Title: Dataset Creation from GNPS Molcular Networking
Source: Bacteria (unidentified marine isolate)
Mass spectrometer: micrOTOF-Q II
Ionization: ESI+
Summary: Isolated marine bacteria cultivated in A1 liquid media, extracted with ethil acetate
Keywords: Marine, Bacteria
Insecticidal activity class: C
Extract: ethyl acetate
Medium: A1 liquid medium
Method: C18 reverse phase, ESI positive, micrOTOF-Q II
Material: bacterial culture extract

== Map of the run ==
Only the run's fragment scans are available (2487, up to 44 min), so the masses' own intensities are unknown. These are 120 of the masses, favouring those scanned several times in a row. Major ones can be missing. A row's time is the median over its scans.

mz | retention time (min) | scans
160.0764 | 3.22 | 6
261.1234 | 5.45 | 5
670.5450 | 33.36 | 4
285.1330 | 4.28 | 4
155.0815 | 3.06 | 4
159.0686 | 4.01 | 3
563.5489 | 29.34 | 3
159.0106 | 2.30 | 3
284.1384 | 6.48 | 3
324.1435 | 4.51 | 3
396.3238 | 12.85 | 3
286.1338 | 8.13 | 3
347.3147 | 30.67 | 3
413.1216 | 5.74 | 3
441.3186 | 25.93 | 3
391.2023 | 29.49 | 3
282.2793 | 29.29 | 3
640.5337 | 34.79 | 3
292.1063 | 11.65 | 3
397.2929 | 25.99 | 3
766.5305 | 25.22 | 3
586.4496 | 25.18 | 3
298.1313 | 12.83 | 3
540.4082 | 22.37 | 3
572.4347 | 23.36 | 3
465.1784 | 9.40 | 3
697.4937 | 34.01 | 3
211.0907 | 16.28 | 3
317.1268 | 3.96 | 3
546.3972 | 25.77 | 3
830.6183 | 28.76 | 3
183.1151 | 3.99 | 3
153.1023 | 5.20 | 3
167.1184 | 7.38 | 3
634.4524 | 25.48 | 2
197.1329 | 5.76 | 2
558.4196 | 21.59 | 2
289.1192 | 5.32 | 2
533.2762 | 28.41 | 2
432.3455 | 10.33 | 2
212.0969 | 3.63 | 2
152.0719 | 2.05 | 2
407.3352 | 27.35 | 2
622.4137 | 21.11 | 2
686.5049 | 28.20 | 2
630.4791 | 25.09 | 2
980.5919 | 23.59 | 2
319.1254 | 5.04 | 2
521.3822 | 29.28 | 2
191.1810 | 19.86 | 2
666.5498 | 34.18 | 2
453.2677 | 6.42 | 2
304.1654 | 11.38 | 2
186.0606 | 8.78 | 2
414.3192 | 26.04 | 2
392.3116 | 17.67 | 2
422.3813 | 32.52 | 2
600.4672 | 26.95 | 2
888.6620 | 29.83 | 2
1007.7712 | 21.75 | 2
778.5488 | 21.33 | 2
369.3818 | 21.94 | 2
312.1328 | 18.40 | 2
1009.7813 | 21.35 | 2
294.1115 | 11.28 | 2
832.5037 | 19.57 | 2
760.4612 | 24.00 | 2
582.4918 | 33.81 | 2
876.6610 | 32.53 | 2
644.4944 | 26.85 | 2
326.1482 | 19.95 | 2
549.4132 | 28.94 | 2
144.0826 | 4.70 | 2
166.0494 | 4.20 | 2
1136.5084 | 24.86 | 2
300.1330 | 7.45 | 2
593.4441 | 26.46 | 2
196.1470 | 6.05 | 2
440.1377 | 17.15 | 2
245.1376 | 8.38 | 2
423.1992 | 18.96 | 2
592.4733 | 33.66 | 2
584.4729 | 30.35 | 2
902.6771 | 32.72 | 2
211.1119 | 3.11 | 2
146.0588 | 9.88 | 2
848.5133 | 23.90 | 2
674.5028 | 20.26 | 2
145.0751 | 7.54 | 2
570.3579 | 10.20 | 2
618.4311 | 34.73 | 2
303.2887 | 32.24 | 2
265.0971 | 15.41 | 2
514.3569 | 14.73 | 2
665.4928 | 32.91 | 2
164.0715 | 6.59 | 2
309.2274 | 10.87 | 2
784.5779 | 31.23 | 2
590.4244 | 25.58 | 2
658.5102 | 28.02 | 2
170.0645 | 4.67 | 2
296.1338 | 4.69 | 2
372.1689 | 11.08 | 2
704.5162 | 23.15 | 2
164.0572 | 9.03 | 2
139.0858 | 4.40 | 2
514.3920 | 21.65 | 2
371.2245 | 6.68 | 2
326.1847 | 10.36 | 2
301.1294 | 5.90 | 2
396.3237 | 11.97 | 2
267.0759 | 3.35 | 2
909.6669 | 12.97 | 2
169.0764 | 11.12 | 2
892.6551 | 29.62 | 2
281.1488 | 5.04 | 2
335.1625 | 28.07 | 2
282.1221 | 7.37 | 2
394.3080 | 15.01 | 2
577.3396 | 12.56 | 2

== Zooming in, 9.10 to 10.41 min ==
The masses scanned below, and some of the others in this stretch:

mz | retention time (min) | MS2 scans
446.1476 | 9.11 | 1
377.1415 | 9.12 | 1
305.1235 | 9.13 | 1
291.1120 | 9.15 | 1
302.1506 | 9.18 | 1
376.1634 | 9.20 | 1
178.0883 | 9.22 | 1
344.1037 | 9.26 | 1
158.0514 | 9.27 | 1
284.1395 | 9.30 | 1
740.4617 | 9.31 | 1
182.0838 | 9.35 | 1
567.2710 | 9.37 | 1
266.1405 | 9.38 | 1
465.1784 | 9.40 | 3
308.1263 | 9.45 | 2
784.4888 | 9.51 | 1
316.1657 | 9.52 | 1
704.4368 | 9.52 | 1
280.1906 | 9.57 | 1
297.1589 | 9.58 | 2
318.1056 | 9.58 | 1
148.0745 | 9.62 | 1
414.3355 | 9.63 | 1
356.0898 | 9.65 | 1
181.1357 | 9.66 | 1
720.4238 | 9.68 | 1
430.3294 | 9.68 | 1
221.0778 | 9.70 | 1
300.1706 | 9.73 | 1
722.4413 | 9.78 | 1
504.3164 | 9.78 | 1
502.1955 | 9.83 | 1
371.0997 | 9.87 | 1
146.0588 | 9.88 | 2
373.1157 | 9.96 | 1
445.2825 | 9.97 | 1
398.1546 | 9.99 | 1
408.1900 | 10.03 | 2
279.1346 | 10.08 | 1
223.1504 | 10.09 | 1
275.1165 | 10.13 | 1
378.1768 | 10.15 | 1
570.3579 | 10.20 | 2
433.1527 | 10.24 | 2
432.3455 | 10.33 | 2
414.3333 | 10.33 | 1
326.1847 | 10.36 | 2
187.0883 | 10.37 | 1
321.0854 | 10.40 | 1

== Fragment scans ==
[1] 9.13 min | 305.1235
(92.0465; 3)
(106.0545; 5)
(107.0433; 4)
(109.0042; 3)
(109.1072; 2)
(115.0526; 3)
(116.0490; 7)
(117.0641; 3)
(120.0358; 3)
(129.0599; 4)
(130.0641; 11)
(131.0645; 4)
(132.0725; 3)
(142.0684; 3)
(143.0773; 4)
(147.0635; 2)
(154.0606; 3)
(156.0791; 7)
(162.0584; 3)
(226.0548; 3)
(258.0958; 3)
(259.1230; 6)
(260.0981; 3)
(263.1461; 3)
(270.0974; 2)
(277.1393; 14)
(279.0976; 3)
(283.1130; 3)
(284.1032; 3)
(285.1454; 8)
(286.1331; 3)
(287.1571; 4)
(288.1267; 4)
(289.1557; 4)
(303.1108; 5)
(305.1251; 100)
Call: Mass differences fit CH3NO to 260.0981. Formula: undetermined. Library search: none.

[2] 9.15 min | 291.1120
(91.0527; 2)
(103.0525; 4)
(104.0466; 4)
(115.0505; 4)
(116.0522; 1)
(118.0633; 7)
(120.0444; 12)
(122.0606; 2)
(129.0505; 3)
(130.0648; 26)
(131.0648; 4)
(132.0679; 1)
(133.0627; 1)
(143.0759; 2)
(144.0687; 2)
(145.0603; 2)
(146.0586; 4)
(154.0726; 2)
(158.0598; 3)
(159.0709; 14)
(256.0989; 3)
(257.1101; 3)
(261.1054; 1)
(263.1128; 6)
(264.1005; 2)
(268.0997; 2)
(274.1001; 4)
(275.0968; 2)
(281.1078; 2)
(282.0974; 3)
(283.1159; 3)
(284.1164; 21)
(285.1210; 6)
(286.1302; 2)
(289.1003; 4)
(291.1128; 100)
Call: Ion C18H15N2O2+, likely [M+H]+ of C18H14N2O2; structure open.

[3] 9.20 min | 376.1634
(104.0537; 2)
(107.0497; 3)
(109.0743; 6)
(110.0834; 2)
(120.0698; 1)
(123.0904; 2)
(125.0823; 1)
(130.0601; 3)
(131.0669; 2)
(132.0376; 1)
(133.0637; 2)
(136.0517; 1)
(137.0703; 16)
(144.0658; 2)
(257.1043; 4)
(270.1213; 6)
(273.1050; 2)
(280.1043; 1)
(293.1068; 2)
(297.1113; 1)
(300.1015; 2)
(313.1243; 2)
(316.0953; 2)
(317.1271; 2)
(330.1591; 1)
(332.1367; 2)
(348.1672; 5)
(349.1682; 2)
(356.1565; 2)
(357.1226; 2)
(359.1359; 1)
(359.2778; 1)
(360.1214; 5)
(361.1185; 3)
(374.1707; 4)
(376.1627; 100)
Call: Mass differences fit HF to 356.1565, CO to 348.1672. Tentative formulas, best first: C22H22N3O3+ 0.24. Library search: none.

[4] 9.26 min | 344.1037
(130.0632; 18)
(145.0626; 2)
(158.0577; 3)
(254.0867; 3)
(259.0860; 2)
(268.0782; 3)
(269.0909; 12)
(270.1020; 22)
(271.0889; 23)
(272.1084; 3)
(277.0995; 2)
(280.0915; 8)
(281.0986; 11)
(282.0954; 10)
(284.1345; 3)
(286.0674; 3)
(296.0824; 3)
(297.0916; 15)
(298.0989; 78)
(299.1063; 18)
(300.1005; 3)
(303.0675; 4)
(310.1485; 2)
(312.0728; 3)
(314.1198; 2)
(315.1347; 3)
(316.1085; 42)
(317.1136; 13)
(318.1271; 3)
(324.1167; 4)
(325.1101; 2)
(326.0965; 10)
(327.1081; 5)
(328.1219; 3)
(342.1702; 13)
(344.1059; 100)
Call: Mass differences fit CO to 316.1085, CH2O2 to 298.0989, C2H2O3 to 270.1020. Tentative formulas, best first: C17H18N3O3S+ 0.25. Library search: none.

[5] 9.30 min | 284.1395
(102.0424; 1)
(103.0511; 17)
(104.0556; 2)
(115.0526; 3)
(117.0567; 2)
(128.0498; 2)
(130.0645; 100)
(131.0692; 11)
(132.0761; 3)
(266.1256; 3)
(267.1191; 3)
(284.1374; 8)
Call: Tentatively cyclo(L-Trp-L-Pro), O=C1NC(Cc2c[nH]c3ccccc23)C(=O)N2CCCC12 or a related isomer (C16H17N3O2, [M+H]+).

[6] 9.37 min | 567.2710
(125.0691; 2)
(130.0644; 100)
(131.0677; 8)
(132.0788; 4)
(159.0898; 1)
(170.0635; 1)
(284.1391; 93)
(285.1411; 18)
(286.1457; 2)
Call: Elutes with scan 5, and together they fit one molecule, C16H17N3O2, as [M+H]+ there and [2M+H]+ here. That would make the ion C32H35N6O4+.

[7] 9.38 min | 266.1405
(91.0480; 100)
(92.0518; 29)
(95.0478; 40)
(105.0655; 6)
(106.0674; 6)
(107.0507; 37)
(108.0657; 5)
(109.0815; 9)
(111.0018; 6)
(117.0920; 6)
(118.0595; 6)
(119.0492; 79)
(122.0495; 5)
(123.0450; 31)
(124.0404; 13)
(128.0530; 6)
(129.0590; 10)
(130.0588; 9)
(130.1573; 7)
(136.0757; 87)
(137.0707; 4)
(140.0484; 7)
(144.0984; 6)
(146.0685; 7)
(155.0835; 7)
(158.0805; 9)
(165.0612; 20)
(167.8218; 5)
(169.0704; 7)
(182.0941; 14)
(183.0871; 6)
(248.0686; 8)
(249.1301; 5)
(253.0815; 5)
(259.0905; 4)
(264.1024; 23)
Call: By mass alone: 130.1573 C8H20N+, 117.0920 C6H13O2+. Formula: undetermined. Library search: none.

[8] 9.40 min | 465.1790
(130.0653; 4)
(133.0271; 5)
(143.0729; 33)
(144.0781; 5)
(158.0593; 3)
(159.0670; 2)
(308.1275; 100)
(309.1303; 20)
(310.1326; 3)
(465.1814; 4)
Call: Tentative formulas, best first: C24H25N4O6+ 0.15. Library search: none.

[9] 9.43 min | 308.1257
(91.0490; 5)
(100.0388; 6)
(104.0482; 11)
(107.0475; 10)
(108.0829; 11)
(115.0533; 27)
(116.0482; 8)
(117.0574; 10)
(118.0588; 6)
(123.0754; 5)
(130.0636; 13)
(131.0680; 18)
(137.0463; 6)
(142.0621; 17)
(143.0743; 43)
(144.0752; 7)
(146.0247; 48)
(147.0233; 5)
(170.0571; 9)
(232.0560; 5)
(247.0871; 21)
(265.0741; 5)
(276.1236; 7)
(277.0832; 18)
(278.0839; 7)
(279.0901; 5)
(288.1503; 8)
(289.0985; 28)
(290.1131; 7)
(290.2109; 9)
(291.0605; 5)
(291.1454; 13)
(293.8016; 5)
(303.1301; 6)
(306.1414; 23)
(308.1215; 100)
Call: Mass differences fit H2O to 290.1131, CH5N to 277.0832. Formula: undetermined. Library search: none.

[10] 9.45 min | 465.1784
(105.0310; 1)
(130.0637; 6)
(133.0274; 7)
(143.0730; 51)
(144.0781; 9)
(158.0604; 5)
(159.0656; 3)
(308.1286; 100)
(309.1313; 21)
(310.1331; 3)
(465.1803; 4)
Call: Tentative formulas, best first: C24H25N4O6+ 0.25. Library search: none.

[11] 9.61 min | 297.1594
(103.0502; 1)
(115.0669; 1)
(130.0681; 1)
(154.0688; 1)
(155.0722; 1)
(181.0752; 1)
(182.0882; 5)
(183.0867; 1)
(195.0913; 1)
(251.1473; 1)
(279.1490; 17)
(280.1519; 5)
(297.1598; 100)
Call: Mass differences fit H2O to 279.1490. Ion C18H21N2O2+, likely [M+H]+ of C18H20N2O2; structure open.
Chance of each structure for C18H20N2O2 [M+H]+: 0.15 CC12CCC(c3c(C(=O)O)nn(-c4ccccc4)c31)C2(C)C; 0.15 CC1CC(=O)C2=C(C1)N1CCc3ccccc3C1CC2=NO; 0.04 8,8-dipyridin-2-yloct-7-enoic acid, O=C(O)CCCCCC=C(c1ccccn1)c1ccccn1; 0.66 none of these

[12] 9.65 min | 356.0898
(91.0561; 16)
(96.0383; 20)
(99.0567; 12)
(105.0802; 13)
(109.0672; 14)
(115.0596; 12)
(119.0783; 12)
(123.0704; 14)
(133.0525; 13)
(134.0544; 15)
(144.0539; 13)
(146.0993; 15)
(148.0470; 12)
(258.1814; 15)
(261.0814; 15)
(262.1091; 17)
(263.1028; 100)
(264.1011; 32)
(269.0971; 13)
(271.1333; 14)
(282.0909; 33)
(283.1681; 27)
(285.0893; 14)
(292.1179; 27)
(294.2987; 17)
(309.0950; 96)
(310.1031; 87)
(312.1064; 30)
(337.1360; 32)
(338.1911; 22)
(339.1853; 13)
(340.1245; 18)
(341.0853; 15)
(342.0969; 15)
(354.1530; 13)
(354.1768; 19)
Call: Tentative formulas, best first: C15H19NO7P+ 0.46. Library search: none.

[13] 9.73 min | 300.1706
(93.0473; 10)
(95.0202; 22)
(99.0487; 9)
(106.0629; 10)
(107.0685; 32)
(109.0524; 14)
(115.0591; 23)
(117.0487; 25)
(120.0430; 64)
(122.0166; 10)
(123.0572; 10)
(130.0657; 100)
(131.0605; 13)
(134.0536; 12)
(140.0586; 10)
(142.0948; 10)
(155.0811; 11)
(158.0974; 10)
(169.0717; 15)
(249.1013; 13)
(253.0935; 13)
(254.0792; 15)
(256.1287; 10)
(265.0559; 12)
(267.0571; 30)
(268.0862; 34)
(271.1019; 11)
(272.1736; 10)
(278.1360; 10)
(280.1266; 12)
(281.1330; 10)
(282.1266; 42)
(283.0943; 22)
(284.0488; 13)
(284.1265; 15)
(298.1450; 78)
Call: Mass differences fit CO to 272.1736. Formula: undetermined. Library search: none.

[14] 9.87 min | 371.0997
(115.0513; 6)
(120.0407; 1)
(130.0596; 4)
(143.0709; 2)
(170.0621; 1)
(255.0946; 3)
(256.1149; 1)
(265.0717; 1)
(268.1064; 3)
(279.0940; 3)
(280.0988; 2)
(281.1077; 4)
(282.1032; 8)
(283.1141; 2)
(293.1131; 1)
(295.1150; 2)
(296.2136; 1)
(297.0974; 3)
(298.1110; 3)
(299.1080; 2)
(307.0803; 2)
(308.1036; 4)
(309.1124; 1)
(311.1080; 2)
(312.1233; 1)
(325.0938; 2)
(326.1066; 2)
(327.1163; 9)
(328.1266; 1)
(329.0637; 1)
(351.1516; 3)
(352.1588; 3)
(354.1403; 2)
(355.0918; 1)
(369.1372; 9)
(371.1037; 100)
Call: Mass differences fit CH2O2 to 325.0938, CH2O2 + H2O to 307.0803, C2H2O3 to 297.0974. Formula: undetermined. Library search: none.

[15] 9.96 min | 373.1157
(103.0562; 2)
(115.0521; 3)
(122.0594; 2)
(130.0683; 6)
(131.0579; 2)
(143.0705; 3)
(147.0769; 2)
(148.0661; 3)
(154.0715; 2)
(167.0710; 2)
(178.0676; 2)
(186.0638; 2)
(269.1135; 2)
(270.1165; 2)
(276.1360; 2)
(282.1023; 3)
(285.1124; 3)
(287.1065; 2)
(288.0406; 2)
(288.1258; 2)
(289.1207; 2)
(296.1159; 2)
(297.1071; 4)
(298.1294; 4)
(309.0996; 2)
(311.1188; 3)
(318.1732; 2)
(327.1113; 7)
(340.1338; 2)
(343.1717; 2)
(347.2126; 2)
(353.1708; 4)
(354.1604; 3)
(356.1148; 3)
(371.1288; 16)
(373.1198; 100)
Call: Mass differences fit CH2O2 to 327.1113, CH2O2 + H2O to 309.0996. Formula: undetermined. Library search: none.

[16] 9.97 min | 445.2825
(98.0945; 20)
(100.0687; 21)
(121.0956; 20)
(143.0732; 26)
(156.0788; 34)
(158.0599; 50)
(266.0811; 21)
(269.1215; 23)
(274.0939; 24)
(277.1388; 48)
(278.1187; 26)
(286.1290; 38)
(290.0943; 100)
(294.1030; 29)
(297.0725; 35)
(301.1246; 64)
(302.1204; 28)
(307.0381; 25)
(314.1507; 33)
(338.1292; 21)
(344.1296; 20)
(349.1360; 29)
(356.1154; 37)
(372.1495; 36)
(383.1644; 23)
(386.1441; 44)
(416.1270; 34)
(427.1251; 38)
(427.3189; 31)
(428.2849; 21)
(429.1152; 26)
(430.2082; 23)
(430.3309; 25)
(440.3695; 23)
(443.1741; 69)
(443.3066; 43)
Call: By mass alone: 98.0945 C6H12N+. Formula: undetermined. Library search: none.

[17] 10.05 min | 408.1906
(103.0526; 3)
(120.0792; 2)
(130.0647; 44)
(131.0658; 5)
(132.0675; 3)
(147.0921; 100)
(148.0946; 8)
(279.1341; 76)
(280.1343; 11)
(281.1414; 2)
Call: Tentative formulas, best first: C23H26N3O4+ 0.25. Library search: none.

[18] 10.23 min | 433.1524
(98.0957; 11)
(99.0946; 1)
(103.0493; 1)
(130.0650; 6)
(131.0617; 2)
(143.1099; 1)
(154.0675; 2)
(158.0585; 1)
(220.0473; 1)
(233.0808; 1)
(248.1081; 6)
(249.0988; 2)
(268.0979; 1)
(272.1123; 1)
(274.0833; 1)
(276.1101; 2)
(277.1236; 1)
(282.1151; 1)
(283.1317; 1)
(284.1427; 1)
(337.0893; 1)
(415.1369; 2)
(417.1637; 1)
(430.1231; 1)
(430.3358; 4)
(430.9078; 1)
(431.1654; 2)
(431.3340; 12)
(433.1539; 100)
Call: Mass differences fit H2O to 415.1369. By mass alone: 98.0957 C6H12N+. Formula: undetermined. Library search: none.

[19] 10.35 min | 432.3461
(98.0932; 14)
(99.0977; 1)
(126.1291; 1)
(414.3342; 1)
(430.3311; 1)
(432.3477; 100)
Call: Tentative composition C27H46NO3+.

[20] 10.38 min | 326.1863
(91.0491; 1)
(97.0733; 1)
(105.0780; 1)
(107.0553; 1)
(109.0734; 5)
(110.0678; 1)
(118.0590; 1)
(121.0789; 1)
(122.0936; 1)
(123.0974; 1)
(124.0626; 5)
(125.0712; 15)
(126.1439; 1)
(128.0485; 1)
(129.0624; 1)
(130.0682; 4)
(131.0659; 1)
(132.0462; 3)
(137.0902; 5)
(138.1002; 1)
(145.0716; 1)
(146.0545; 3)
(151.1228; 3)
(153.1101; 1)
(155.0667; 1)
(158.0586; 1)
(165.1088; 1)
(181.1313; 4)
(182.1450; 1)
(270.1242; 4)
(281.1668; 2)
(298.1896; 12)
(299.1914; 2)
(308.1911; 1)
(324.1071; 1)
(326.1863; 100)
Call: Mass differences fit CO to 298.1896, C4H8 to 270.1242. By mass alone: 151.1228 C9H15N2+. Formula: undetermined. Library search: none.

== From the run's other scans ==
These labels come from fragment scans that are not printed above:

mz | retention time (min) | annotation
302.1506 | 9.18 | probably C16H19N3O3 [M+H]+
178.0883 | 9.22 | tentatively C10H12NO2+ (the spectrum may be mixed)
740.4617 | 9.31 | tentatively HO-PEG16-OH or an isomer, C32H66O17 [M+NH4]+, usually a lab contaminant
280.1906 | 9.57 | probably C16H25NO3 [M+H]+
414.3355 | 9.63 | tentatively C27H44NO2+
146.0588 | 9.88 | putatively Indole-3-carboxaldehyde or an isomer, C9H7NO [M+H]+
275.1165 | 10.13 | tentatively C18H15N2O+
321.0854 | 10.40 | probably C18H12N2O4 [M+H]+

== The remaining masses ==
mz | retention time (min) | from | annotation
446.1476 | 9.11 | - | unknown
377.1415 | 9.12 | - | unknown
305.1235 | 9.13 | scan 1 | unknown
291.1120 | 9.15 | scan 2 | probably C18H14N2O2 [M+H]+
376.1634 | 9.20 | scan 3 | unknown
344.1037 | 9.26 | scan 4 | unknown
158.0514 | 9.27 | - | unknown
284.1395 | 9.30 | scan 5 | tentatively cyclo(L-Trp-L-Pro) or an isomer, C16H17N3O2 [M+H]+
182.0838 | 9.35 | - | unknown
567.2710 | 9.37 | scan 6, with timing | probably [2M+H]+ of the molecule that gives 284.1395 (tentatively cyclo(L-Trp-L-Pro) or an isomer)
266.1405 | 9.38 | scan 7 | unknown
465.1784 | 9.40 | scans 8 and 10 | unknown
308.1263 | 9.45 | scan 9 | unknown
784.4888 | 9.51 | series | likely a PEG-type polymer or detergent, in a series with steps of C2H4O
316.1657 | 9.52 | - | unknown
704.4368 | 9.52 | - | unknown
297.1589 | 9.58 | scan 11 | probably C18H20N2O2 [M+H]+
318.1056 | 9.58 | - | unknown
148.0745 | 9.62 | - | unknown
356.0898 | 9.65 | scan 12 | unknown
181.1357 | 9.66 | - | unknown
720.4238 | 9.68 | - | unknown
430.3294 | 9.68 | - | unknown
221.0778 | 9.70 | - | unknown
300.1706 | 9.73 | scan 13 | unknown
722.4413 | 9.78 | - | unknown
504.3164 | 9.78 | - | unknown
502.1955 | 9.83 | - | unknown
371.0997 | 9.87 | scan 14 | unknown
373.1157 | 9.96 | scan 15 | unknown
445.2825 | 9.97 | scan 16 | unknown
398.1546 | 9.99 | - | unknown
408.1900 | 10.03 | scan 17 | unknown
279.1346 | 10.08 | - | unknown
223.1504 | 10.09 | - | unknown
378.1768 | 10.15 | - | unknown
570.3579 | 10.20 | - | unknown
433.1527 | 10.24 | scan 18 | unknown
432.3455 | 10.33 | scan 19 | tentatively C27H46NO3+
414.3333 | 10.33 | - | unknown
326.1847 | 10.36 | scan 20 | unknown
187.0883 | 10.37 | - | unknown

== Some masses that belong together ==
- At 9.30 min, 2 masses probably come from one molecule, tentatively cyclo(L-Trp-L-Pro) or an isomer (C16H17N3O2): 284.1395 [M+H]+ and 567.2710 [2M+H]+.